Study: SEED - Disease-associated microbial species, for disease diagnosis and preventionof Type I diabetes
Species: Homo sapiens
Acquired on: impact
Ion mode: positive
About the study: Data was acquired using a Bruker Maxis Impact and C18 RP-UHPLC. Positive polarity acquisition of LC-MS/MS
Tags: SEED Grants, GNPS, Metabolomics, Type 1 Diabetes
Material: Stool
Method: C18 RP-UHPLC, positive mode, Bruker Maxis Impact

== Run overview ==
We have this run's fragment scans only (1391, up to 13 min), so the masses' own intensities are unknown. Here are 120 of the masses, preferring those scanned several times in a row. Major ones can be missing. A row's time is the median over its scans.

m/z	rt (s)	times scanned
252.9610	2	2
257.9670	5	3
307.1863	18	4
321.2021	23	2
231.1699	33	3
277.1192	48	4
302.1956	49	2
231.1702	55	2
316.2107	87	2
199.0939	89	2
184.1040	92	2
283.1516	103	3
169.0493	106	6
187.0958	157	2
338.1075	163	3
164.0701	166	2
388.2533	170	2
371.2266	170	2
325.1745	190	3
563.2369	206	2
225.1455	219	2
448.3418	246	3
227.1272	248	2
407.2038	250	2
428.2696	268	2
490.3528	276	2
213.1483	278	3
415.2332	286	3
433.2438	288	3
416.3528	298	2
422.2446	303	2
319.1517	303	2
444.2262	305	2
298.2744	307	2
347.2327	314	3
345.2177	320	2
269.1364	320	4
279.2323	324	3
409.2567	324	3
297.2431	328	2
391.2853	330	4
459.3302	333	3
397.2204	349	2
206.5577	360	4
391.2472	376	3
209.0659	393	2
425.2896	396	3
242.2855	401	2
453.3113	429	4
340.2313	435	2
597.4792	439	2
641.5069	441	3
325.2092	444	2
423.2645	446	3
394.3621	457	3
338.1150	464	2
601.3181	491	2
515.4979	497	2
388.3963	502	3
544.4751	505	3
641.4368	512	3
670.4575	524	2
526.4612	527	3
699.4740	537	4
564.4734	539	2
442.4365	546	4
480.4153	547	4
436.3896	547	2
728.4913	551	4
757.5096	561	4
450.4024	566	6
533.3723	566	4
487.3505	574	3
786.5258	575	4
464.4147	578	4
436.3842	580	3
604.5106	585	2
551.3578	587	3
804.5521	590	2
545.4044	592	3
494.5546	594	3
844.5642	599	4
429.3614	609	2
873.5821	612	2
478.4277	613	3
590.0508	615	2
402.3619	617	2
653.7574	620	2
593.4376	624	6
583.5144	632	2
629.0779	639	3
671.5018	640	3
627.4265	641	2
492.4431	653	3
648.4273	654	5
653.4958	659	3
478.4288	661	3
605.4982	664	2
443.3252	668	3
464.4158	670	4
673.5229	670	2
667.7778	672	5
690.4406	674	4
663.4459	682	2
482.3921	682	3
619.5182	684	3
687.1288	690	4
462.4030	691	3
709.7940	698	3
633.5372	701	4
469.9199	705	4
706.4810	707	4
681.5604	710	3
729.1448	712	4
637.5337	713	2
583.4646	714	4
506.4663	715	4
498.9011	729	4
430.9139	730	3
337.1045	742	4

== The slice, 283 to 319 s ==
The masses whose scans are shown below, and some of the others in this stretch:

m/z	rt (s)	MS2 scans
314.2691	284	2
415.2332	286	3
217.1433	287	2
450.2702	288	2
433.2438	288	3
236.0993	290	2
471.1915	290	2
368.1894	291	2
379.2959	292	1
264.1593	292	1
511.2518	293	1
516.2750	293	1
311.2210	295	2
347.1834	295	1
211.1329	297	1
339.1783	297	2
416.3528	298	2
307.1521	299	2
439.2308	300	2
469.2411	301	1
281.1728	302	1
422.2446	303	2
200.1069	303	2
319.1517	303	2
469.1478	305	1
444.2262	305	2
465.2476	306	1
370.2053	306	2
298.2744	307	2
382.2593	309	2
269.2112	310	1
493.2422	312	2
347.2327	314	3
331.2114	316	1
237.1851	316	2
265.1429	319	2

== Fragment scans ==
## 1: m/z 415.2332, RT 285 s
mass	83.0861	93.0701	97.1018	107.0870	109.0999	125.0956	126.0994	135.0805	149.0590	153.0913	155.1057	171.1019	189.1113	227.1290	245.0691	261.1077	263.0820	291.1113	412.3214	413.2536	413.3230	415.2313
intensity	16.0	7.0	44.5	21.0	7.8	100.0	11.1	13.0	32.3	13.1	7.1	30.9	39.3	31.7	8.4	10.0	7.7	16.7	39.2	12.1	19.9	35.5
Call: Tentative composition C21H35O8+. Confidence 0.67.
Peaks:
- 415.2313 C21H35O8+ precursor
- 227.1290 C12H19O4+
- 189.1113 C9H17O4+
- 171.1019 C9H15O3+
- 155.1057 C9H15O2+
- 153.0913 C9H13O2+
- 149.0590 C9H9O2+
- 135.0805 C9H11O+
- 125.0956 C8H13O+
- 109.0999 C8H13+
- 107.0870 C8H11+
- 97.1018 C7H13+
- 93.0701 C7H9+
- 83.0861 C6H11+

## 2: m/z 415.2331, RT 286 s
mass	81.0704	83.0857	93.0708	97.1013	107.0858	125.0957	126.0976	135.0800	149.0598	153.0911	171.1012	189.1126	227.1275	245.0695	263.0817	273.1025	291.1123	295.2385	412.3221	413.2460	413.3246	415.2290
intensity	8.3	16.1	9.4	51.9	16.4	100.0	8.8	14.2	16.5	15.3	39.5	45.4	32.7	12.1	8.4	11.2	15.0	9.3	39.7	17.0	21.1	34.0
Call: Tentative composition C21H35O8+. Confidence 0.67.
Peaks:
- 415.2290 C21H35O8+ precursor
- 227.1275 C12H19O4+
- 189.1126 C9H17O4+
- 171.1012 C9H15O3+
- 153.0911 C9H13O2+
- 149.0598 C9H9O2+
- 135.0800 C9H11O+
- 125.0957 C8H13O+
- 107.0858 C8H11+
- 97.1013 C7H13+
- 93.0708 C7H9+
- 83.0857 C6H11+
- 81.0704 C6H9+

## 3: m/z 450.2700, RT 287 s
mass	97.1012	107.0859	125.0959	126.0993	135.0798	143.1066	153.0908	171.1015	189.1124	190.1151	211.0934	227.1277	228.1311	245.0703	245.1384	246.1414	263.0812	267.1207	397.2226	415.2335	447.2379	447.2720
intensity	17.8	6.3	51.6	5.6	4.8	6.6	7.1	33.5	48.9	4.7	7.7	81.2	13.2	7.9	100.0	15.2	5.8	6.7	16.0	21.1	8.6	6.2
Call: Tentative composition C21H40NO9+.
Peaks:
- 415.2335 C21H35O8+ loss of H2O + NH3
- 397.2226 C21H33O7+ loss of 2 H2O + NH3
- 245.1384 C12H21O5+
- 227.1277 C12H19O4+
- 189.1124 C9H17O4+
- 171.1015 C9H15O3+
- 153.0908 C9H13O2+
- 143.1066 C8H15O2+
- 135.0798 C9H11O+
- 125.0959 C8H13O+
- 107.0859 C8H11+
- 97.1012 C7H13+

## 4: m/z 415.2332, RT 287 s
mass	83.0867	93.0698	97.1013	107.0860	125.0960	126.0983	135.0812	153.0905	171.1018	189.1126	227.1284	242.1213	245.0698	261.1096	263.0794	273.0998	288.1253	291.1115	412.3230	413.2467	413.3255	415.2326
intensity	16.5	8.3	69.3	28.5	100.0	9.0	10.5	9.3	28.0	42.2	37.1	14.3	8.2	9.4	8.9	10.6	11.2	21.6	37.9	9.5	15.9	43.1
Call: Tentative composition C21H35O8+. Confidence 0.67.
Peaks:
- 415.2326 C21H35O8+ precursor
- 273.0998 C12H17O7+
- 227.1284 C12H19O4+
- 189.1126 C9H17O4+
- 171.1018 C9H15O3+
- 153.0905 C9H13O2+
- 135.0812 C9H11O+
- 125.0960 C8H13O+
- 107.0860 C8H11+
- 97.1013 C7H13+
- 93.0698 C7H9+
- 83.0867 C6H11+

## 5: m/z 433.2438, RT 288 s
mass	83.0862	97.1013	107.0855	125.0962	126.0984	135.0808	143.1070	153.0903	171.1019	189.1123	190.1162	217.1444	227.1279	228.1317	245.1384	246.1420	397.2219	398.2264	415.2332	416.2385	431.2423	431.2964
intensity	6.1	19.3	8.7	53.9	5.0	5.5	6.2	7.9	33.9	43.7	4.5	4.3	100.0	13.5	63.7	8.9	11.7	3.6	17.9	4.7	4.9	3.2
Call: Probably not a sample metabolite as such: magnesium adduct ion, MgC18H39N3O5S+. Confidence 0.54.

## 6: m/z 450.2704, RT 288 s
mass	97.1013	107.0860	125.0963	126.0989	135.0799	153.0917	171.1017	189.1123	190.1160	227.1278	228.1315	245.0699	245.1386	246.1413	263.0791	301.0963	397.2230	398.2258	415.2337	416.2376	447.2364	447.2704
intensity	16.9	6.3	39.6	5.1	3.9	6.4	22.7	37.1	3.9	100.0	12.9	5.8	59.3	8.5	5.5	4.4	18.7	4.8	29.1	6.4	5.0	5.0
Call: Tentative composition C21H40NO9+.
Peaks:
- 415.2337 C21H35O8+ loss of H2O + NH3
- 397.2230 C21H33O7+ loss of 2 H2O + NH3
- 263.0791 C10H15O8+
- 245.1386 C12H21O5+
- 227.1278 C12H19O4+
- 189.1123 C9H17O4+
- 171.1017 C9H15O3+
- 153.0917 C9H13O2+
- 125.0963 C8H13O+
- 107.0860 C8H11+
- 97.1013 C7H13+

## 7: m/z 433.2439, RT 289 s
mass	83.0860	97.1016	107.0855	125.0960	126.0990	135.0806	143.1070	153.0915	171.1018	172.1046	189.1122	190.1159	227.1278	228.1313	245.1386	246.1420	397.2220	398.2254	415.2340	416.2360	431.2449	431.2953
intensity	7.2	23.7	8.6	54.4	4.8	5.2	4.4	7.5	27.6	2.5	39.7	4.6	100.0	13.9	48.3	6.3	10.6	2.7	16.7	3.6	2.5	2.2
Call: Probably not a sample metabolite as such: magnesium adduct ion, MgC18H39N3O5S+. Confidence 0.54.

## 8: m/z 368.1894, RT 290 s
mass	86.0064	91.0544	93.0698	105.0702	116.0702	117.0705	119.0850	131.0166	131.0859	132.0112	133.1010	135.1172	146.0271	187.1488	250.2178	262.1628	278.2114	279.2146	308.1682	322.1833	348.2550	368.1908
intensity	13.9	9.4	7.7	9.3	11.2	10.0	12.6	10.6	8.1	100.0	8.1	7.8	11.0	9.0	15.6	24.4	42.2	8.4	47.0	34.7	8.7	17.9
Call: Ion C19H30NO4S+, likely [M+H]+ of C19H29NO4S; structure open. Confidence 0.87.
Peaks:
- 368.1908 C19H30NO4S+ precursor
- 322.1833 C18H28NO2S+ loss of CH2O2
- 308.1682 C17H26NO2S+ loss of C2H4O2
- 278.2114 C17H28NO2+ loss of C2H2O2S
- 262.1628 C16H24NS+
- 250.2178 C16H28NO+
- 187.1488 C14H19+
- 146.0271 C5H8NO2S+
- 135.1172 C10H15+
- 133.1010 C10H13+
- 132.0112 C4H6NO2S+
- 131.0859 C10H11+
- 131.0166 C5H7O2S+
- 119.0850 C9H11+
- 117.0705 C9H9+
- 116.0702 C5H10NO2+
- 105.0702 C8H9+
- 93.0698 C7H9+
- 91.0544 C7H7+
- 86.0064 C3H4NS+

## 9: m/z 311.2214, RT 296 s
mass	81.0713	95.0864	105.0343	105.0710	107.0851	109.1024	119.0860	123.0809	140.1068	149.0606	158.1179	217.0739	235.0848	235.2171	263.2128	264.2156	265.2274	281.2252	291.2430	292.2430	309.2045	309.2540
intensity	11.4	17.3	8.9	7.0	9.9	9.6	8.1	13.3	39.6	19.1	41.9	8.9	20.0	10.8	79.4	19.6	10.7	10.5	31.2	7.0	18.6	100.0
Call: Tentative composition C18H31O4+. A better scan would help confirm this. Some main peaks are unassigned, so the spectrum may be mixed.

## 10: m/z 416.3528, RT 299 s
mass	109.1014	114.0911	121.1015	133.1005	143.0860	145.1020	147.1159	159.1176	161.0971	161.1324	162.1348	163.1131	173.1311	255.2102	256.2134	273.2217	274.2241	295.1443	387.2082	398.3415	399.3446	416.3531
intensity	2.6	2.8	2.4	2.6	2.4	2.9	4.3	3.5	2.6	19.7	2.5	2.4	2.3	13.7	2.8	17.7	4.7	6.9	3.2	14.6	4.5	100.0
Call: [M+H]+ of C27H45NO2, probably Tomatidine, CC1CCC2(NC1)OC1CC3C4CCC5CC(O)CCC5(C)C4CCC3(C)C1C2C. Confidence 0.86. Class: Steroids and steroid derivatives.
Candidates for C27H45NO2 [M+H]+, with the chance of each:
- Tomatidine, CC1CCC2(NC1)OC1CC3C4CCC5CC(O)CCC5(C)C4CCC3(C)C1C2C: 0.86
- not listed: 0.14
Peaks:
- 416.3531 C27H46NO2+ precursor
- 398.3415 C27H44NO+ loss of H2O
- 273.2217 C19H29O+
- 255.2102 C19H27+
- 173.1311 C13H17+
- 163.1131 C11H15O+
- 161.1324 C12H17+
- 161.0971 C11H13O+
- 159.1176 C12H15+
- 147.1159 C11H15+
- 145.1020 C11H13+
- 143.0860 C11H11+
- 133.1005 C10H13+
- 121.1015 C9H13+
- 114.0911 C6H12NO+
- 109.1014 C8H13+

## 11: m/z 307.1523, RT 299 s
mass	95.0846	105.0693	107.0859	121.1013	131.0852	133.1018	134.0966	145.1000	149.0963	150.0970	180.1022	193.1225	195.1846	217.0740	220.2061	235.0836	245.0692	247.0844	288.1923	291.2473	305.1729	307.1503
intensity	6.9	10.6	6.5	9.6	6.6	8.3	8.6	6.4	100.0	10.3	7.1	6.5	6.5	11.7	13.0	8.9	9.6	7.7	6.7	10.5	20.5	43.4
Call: Tentative composition C17H23O5+. The call may need more than this one scan. Confidence 0.59.
Peaks:
- 193.1225 C12H17O2+
- 149.0963 C10H13O+
- 145.1000 C11H13+
- 133.1018 C10H13+
- 131.0852 C10H11+
- 121.1013 C9H13+
- 107.0859 C8H11+
- 105.0693 C8H9+
- 95.0846 C7H11+

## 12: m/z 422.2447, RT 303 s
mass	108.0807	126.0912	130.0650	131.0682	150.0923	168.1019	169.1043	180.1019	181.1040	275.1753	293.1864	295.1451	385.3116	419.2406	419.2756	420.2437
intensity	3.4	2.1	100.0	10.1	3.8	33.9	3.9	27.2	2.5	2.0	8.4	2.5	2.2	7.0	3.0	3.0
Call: Ion C25H32N3O3+, likely [M+H]+ of C25H31N3O3; structure open. Confidence 0.90.
Peaks:
- 293.1864 C16H25N2O3+
- 180.1019 C10H14NO2+
- 168.1019 C9H14NO2+
- 130.0650 C9H8N+

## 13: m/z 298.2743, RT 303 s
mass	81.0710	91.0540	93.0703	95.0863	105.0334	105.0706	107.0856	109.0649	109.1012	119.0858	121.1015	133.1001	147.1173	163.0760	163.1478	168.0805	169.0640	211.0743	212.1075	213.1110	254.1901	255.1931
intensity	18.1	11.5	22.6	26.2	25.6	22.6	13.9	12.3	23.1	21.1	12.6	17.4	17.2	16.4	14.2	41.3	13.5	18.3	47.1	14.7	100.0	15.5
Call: Tentative composition C18H36NO2+. A better scan would help confirm this.

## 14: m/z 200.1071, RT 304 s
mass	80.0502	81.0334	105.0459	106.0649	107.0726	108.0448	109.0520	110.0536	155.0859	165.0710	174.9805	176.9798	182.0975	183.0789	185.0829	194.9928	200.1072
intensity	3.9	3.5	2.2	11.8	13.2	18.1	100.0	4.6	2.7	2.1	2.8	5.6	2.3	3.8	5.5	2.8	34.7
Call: [M+H]+ of C13H13NO; a weak lead is 3-(4-methylanilino)phenol, Cc1ccc(Nc2cccc(O)c2)cc1 or something close to it. Confidence 0.50. Class: Benzene and substituted derivatives.
Peaks:
- 200.1072 C13H14NO+ precursor
- 108.0448 C6H6NO+ loss of C7H8
- 106.0649 C7H8N+ loss of C6H6O

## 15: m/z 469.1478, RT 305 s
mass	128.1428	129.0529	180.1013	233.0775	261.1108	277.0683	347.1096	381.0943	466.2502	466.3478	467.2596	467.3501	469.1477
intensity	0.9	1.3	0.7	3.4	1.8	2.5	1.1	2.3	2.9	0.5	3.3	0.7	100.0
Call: Ion C23H26NaO9+, likely [M+Na]+ of C23H26O9; structure open. Confidence 0.90. Class: Benzene and substituted derivatives.
Candidates for C23H26O9 [M+Na]+, with the chance of each:
- O=C(OCCOCCOC(=O)c1ccccc1C(=O)OCCOCCO)c1ccccc1 (in silico): 0.22
- not listed: 0.78
Peaks:
- 469.1477 C23H26NaO9+ precursor
- 233.0775 C11H14NaO4+

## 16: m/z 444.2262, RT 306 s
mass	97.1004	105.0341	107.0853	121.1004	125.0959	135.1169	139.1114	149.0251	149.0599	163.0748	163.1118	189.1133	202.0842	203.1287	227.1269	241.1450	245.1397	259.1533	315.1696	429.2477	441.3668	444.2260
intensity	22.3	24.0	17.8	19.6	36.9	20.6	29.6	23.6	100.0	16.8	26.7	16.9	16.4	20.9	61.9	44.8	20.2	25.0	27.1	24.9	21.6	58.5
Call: Appears at about the same time as scan 12, and together they fit one molecule, C25H31N3O3, as [M+H]+ there and [M+Na]+ here. The ion is then C25H31N3NaO3+.
Peaks:
- 444.2260 C25H31N3NaO3+ precursor
- 163.1118 C11H15O+
- 149.0599 C9H9O2+
- 149.0251 C8H5O3+
- 139.1114 C9H15O+
- 135.1169 C10H15+
- 125.0959 C8H13O+
- 107.0853 C8H11+
- 105.0341 C7H5O+
- 97.1004 C7H13+

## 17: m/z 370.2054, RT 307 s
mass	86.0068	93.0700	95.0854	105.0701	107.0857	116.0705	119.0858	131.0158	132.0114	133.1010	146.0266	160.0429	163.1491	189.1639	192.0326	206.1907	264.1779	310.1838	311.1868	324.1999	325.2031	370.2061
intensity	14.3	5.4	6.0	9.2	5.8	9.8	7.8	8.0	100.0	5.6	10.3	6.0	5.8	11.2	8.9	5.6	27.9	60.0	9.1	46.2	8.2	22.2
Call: Ion C19H32NO4S+, likely [M+H]+ of C19H31NO4S; structure open. Confidence 0.87. Class: Carboxylic acids and derivatives.
Peaks:
- 370.2061 C19H32NO4S+ precursor
- 324.1999 C18H30NO2S+ loss of CH2O2
- 310.1838 C17H28NO2S+ loss of C2H4O2
- 264.1779 C16H26NS+
- 206.1907 C14H24N+
- 192.0326 C6H10NO4S+
- 189.1639 C14H21+
- 163.1491 C12H19+
- 160.0429 C6H10NO2S+
- 146.0266 C5H8NO2S+
- 133.1010 C10H13+
- 132.0114 C4H6NO2S+
- 131.0158 C5H7O2S+
- 119.0858 C9H11+
- 116.0705 C5H10NO2+
- 107.0857 C8H11+
- 105.0701 C8H9+
- 95.0854 C7H11+
- 93.0700 C7H9+
- 86.0068 C3H4NS+

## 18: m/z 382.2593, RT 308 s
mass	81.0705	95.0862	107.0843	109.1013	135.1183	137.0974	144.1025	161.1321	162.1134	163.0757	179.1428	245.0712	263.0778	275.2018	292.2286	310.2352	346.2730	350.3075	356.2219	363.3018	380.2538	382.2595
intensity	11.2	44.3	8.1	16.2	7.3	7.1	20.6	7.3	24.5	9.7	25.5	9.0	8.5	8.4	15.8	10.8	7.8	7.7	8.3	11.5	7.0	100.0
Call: Tentative composition C21H36NO5+. Confidence 0.70.
Candidates for C21H32O5 [M+NH4]+, with the chance of each:
- COC(=O)C1(C)CCCC2(C)C3CC4OOC3(C=C4C(C)(C)O)CCC12: 0.21
- C=C1CCC2C(C)(CO)C(O)CCC2(C)C1CC=C1C(=O)OCC1OC: 0.12
- C=C1CCC2C(C)(CO)C(O)CCC2(C)C1CC(OC)C1=CCOC1=O: 0.08
- not listed: 0.59
Peaks:
- 382.2595 C21H36NO5+ precursor
- 310.2352 C18H32NO3+ loss of C3H4O2
- 292.2286 C18H30NO2+ loss of C3H6O3
- 275.2018 C18H27O2+
- 179.1428 C12H19O+
- 163.0757 C10H11O2+
- 162.1134 C7H16NO3+
- 161.1321 C12H17+
- 144.1025 C7H14NO2+
- 137.0974 C9H13O+
- 135.1183 C10H15+
- 109.1013 C8H13+
- 107.0843 C8H11+
- 95.0862 C7H11+
- 81.0705 C6H9+

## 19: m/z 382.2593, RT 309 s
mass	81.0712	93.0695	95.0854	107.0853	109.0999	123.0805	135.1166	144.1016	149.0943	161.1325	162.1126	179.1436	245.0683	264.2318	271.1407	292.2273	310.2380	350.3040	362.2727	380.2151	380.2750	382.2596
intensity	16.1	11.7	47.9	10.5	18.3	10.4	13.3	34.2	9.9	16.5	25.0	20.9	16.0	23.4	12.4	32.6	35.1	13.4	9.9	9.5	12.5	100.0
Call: Tentative composition C21H36NO5+. Confidence 0.77.
Candidates for C21H32O5 [M+NH4]+, with the chance of each:
- COC(=O)C1(C)CCCC2(C)C3CC4OOC3(C=C4C(C)(C)O)CCC12: 0.15
- C=C1CCC2C(C)(CO)C(O)CCC2(C)C1CC=C1C(=O)OCC1OC: 0.12
- not listed: 0.73
Peaks:
- 382.2596 C21H36NO5+ precursor
- 310.2380 C18H32NO3+ loss of C3H4O2
- 292.2273 C18H30NO2+ loss of C3H6O3
- 264.2318 C17H30NO+
- 179.1436 C12H19O+
- 162.1126 C7H16NO3+
- 161.1325 C12H17+
- 149.0943 C10H13O+
- 144.1016 C7H14NO2+
- 135.1166 C10H15+
- 123.0805 C8H11O+
- 109.0999 C8H13+
- 107.0853 C8H11+
- 95.0854 C7H11+
- 93.0695 C7H9+
- 81.0712 C6H9+

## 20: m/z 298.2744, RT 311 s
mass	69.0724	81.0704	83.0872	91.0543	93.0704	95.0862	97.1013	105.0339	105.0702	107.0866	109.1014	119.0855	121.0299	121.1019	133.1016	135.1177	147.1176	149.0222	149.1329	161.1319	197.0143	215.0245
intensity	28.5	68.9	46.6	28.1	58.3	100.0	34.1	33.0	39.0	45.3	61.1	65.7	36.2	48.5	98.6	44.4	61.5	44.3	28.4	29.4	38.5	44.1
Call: Ion formula C18H36NO2+; adduct and structure open. Confidence 0.91.
Candidates for C18H32O2 [M+NH4]+, with the chance of each:
- 7-[(2S)-2-octylcyclopropylidene]heptanoic acid, CCCCCCCCC1CC1=CCCCCCC(=O)O: 0.06
- 6-[(Z)-tridec-4-enyl]oxan-2-one, CCCCCCCCC=CCCCC1CCCC(=O)O1: 0.03
- not listed: 0.91
Peaks:
- 161.1319 C12H17+
- 149.1329 C11H17+
- 147.1176 C11H15+
- 135.1177 C10H15+
- 133.1016 C10H13+
- 121.1019 C9H13+
- 119.0855 C9H11+
- 109.1014 C8H13+
- 107.0866 C8H11+
- 105.0702 C8H9+
- 97.1013 C7H13+
- 95.0862 C7H11+
- 93.0704 C7H9+
- 91.0543 C7H7+
- 83.0872 C6H11+
- 81.0704 C6H9+

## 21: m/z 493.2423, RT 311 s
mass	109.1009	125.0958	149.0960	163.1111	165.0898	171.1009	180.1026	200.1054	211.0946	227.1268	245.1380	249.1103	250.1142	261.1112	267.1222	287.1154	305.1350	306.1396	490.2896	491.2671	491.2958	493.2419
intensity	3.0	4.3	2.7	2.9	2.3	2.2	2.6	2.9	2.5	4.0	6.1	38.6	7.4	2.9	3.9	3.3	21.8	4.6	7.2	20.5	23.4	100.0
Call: Ion C24H38NaO9+, likely [M+Na]+ of C24H38O9; structure open. A better scan would help confirm this. Confidence 0.74.
Peaks:
- 493.2419 C24H38NaO9+ precursor
- 287.1154 C13H19O7+
- 149.0960 C10H13O+
- 125.0958 C8H13O+
- 109.1009 C8H13+

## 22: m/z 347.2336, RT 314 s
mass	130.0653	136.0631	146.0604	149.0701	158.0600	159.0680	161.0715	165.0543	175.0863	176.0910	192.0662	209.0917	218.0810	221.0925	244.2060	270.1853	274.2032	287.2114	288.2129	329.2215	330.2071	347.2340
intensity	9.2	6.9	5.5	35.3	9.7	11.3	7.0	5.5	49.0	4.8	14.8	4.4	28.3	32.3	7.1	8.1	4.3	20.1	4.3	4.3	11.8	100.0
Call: Tentative composition C20H31N2O3+. A better scan would help confirm this. Confidence 0.78.
Peaks:
- 347.2340 C20H31N2O3+ precursor
- 330.2071 C20H28NO3+ loss of NH3
- 329.2215 C20H29N2O2+ loss of H2O
- 287.2114 C18H27N2O+ loss of C2H4O2
- 270.1853 C18H24NO+ loss of C2H7NO2
- 244.2060 C17H26N+
- 221.0925 C11H13N2O3+
- 218.0810 C12H12NO3+
- 209.0917 C10H13N2O3+
- 192.0662 C10H10NO3+
- 175.0863 C10H11N2O+
- 165.0543 C9H9O3+
- 161.0715 C9H9N2O+
- 158.0600 C10H8NO+
- 149.0701 C8H9N2O+
- 146.0604 C9H8NO+
- 130.0653 C9H8N+

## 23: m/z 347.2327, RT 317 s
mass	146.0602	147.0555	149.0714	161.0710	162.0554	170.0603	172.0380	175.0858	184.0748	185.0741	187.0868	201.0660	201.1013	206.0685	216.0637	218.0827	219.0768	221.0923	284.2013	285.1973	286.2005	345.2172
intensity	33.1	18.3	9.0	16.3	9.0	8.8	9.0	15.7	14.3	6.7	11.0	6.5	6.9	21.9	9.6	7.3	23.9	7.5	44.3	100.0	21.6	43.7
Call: Ion C20H31N2O3+, likely [M+H]+ of C20H30N2O3; structure open. Confidence 0.82.
Peaks:
- 285.1973 C18H25N2O+ loss of C2H6O2
- 284.2013 C19H26NO+ loss of CH5NO2
- 221.0923 C11H13N2O3+
- 219.0768 C11H11N2O3+
- 218.0827 C12H12NO3+
- 201.1013 C12H13N2O+
- 187.0868 C11H11N2O+
- 184.0748 C12H10NO+
- 175.0858 C10H11N2O+
- 172.0380 C10H6NO2+
- 170.0603 C11H8NO+
- 162.0554 C9H8NO2+
- 161.0710 C9H9N2O+
- 149.0714 C8H9N2O+
- 147.0555 C8H7N2O+
- 146.0602 C9H8NO+

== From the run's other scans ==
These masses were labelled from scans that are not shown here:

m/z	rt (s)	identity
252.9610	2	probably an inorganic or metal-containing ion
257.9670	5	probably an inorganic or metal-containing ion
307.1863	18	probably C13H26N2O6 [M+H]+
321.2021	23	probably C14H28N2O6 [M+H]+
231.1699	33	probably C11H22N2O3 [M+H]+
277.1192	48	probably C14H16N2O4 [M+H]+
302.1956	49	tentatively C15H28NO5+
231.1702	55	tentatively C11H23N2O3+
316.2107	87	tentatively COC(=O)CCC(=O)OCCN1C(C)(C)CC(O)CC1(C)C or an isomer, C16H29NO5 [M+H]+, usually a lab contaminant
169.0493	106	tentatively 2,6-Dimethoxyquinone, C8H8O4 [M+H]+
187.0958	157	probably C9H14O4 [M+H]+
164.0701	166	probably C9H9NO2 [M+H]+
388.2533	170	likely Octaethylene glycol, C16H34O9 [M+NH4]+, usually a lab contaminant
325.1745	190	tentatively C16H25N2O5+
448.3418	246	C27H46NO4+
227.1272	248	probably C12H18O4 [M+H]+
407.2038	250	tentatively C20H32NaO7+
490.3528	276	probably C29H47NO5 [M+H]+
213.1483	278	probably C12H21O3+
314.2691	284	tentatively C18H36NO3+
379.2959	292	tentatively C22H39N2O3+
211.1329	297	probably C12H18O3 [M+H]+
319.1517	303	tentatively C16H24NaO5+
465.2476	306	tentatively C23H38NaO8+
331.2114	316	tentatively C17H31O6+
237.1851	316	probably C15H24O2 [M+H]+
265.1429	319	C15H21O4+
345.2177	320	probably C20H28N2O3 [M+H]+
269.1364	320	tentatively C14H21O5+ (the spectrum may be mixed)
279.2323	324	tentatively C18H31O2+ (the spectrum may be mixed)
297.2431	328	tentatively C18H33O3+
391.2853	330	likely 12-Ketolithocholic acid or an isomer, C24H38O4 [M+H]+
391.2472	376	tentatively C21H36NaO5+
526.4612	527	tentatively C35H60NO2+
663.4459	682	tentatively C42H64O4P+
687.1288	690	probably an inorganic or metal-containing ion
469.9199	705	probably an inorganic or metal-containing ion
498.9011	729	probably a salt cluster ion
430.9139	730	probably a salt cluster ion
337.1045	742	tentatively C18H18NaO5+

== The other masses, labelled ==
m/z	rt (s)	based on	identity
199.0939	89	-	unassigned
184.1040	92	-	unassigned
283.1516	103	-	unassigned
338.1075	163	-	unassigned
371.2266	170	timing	probably [M+H]+ of the molecule that gives 388.2533 (likely Octaethylene glycol), usually a lab contaminant
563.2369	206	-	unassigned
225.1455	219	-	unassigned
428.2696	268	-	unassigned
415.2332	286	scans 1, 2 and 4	tentatively C21H35O8+
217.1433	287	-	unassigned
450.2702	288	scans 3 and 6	tentatively C21H40NO9+
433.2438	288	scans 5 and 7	probably a magnesium adduct ion
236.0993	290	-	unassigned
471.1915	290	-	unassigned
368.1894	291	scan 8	probably C19H29NO4S [M+H]+
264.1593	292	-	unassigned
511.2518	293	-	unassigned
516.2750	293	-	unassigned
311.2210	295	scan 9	tentatively C18H31O4+ (the spectrum may be mixed)
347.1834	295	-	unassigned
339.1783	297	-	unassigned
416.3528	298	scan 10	likely Tomatidine, C27H45NO2 [M+H]+
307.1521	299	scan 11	tentatively C17H23O5+
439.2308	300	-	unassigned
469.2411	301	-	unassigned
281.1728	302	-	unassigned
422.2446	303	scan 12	probably C25H31N3O3 [M+H]+
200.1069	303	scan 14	tentatively 3-(4-methylanilino)phenol or an isomer, C13H13NO [M+H]+
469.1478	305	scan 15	probably C23H26O9 [M+Na]+
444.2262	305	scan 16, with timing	probably [M+Na]+ of the molecule that gives 422.2446 (C25H31N3O3)
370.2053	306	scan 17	probably C19H31NO4S [M+H]+
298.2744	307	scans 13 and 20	tentatively C18H36NO2+
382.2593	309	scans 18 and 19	tentatively C21H36NO5+
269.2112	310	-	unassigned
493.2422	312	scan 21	probably C24H38O9 [M+Na]+
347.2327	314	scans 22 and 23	probably C20H30N2O3 [M+H]+
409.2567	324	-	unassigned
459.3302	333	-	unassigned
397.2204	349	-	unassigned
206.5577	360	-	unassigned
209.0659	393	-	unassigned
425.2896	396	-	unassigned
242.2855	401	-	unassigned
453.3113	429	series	likely an ethoxylated polymer, one of a series with steps of C2H4O
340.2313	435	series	likely an ethoxylated polymer, one of a series with steps of C2H4O
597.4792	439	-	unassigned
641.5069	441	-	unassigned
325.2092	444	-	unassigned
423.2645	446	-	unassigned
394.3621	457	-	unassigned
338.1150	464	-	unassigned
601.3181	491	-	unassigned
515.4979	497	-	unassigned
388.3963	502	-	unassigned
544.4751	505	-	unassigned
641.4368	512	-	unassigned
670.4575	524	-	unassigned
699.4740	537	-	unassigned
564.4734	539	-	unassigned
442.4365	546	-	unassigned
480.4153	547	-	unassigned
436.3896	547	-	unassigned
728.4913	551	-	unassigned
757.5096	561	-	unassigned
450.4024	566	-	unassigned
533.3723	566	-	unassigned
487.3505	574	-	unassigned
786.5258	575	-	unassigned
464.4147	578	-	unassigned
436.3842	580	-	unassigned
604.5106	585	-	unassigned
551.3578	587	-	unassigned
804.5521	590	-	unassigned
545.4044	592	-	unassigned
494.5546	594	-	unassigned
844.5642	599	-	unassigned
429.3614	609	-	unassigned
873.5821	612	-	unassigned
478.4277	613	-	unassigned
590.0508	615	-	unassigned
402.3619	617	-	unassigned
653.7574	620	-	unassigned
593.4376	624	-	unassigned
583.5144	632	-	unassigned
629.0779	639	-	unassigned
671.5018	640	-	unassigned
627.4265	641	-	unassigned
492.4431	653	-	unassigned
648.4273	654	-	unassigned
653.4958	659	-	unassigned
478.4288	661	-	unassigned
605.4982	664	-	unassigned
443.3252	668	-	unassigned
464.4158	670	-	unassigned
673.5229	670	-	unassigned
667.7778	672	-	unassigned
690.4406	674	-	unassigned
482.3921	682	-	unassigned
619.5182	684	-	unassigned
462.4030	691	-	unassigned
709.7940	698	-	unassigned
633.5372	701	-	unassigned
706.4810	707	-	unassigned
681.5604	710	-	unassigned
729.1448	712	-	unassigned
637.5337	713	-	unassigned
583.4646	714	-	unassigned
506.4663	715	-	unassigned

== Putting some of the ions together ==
- At 170 s, 2 masses probably come from one molecule, likely Octaethylene glycol (C16H34O9), usually a lab contaminant: 388.2533 [M+NH4]+ and 371.2266 [M+H]+.
- At 303 s, 2 masses probably come from one molecule, C25H31N3O3: 422.2446 [M+H]+ and 444.2262 [M+Na]+.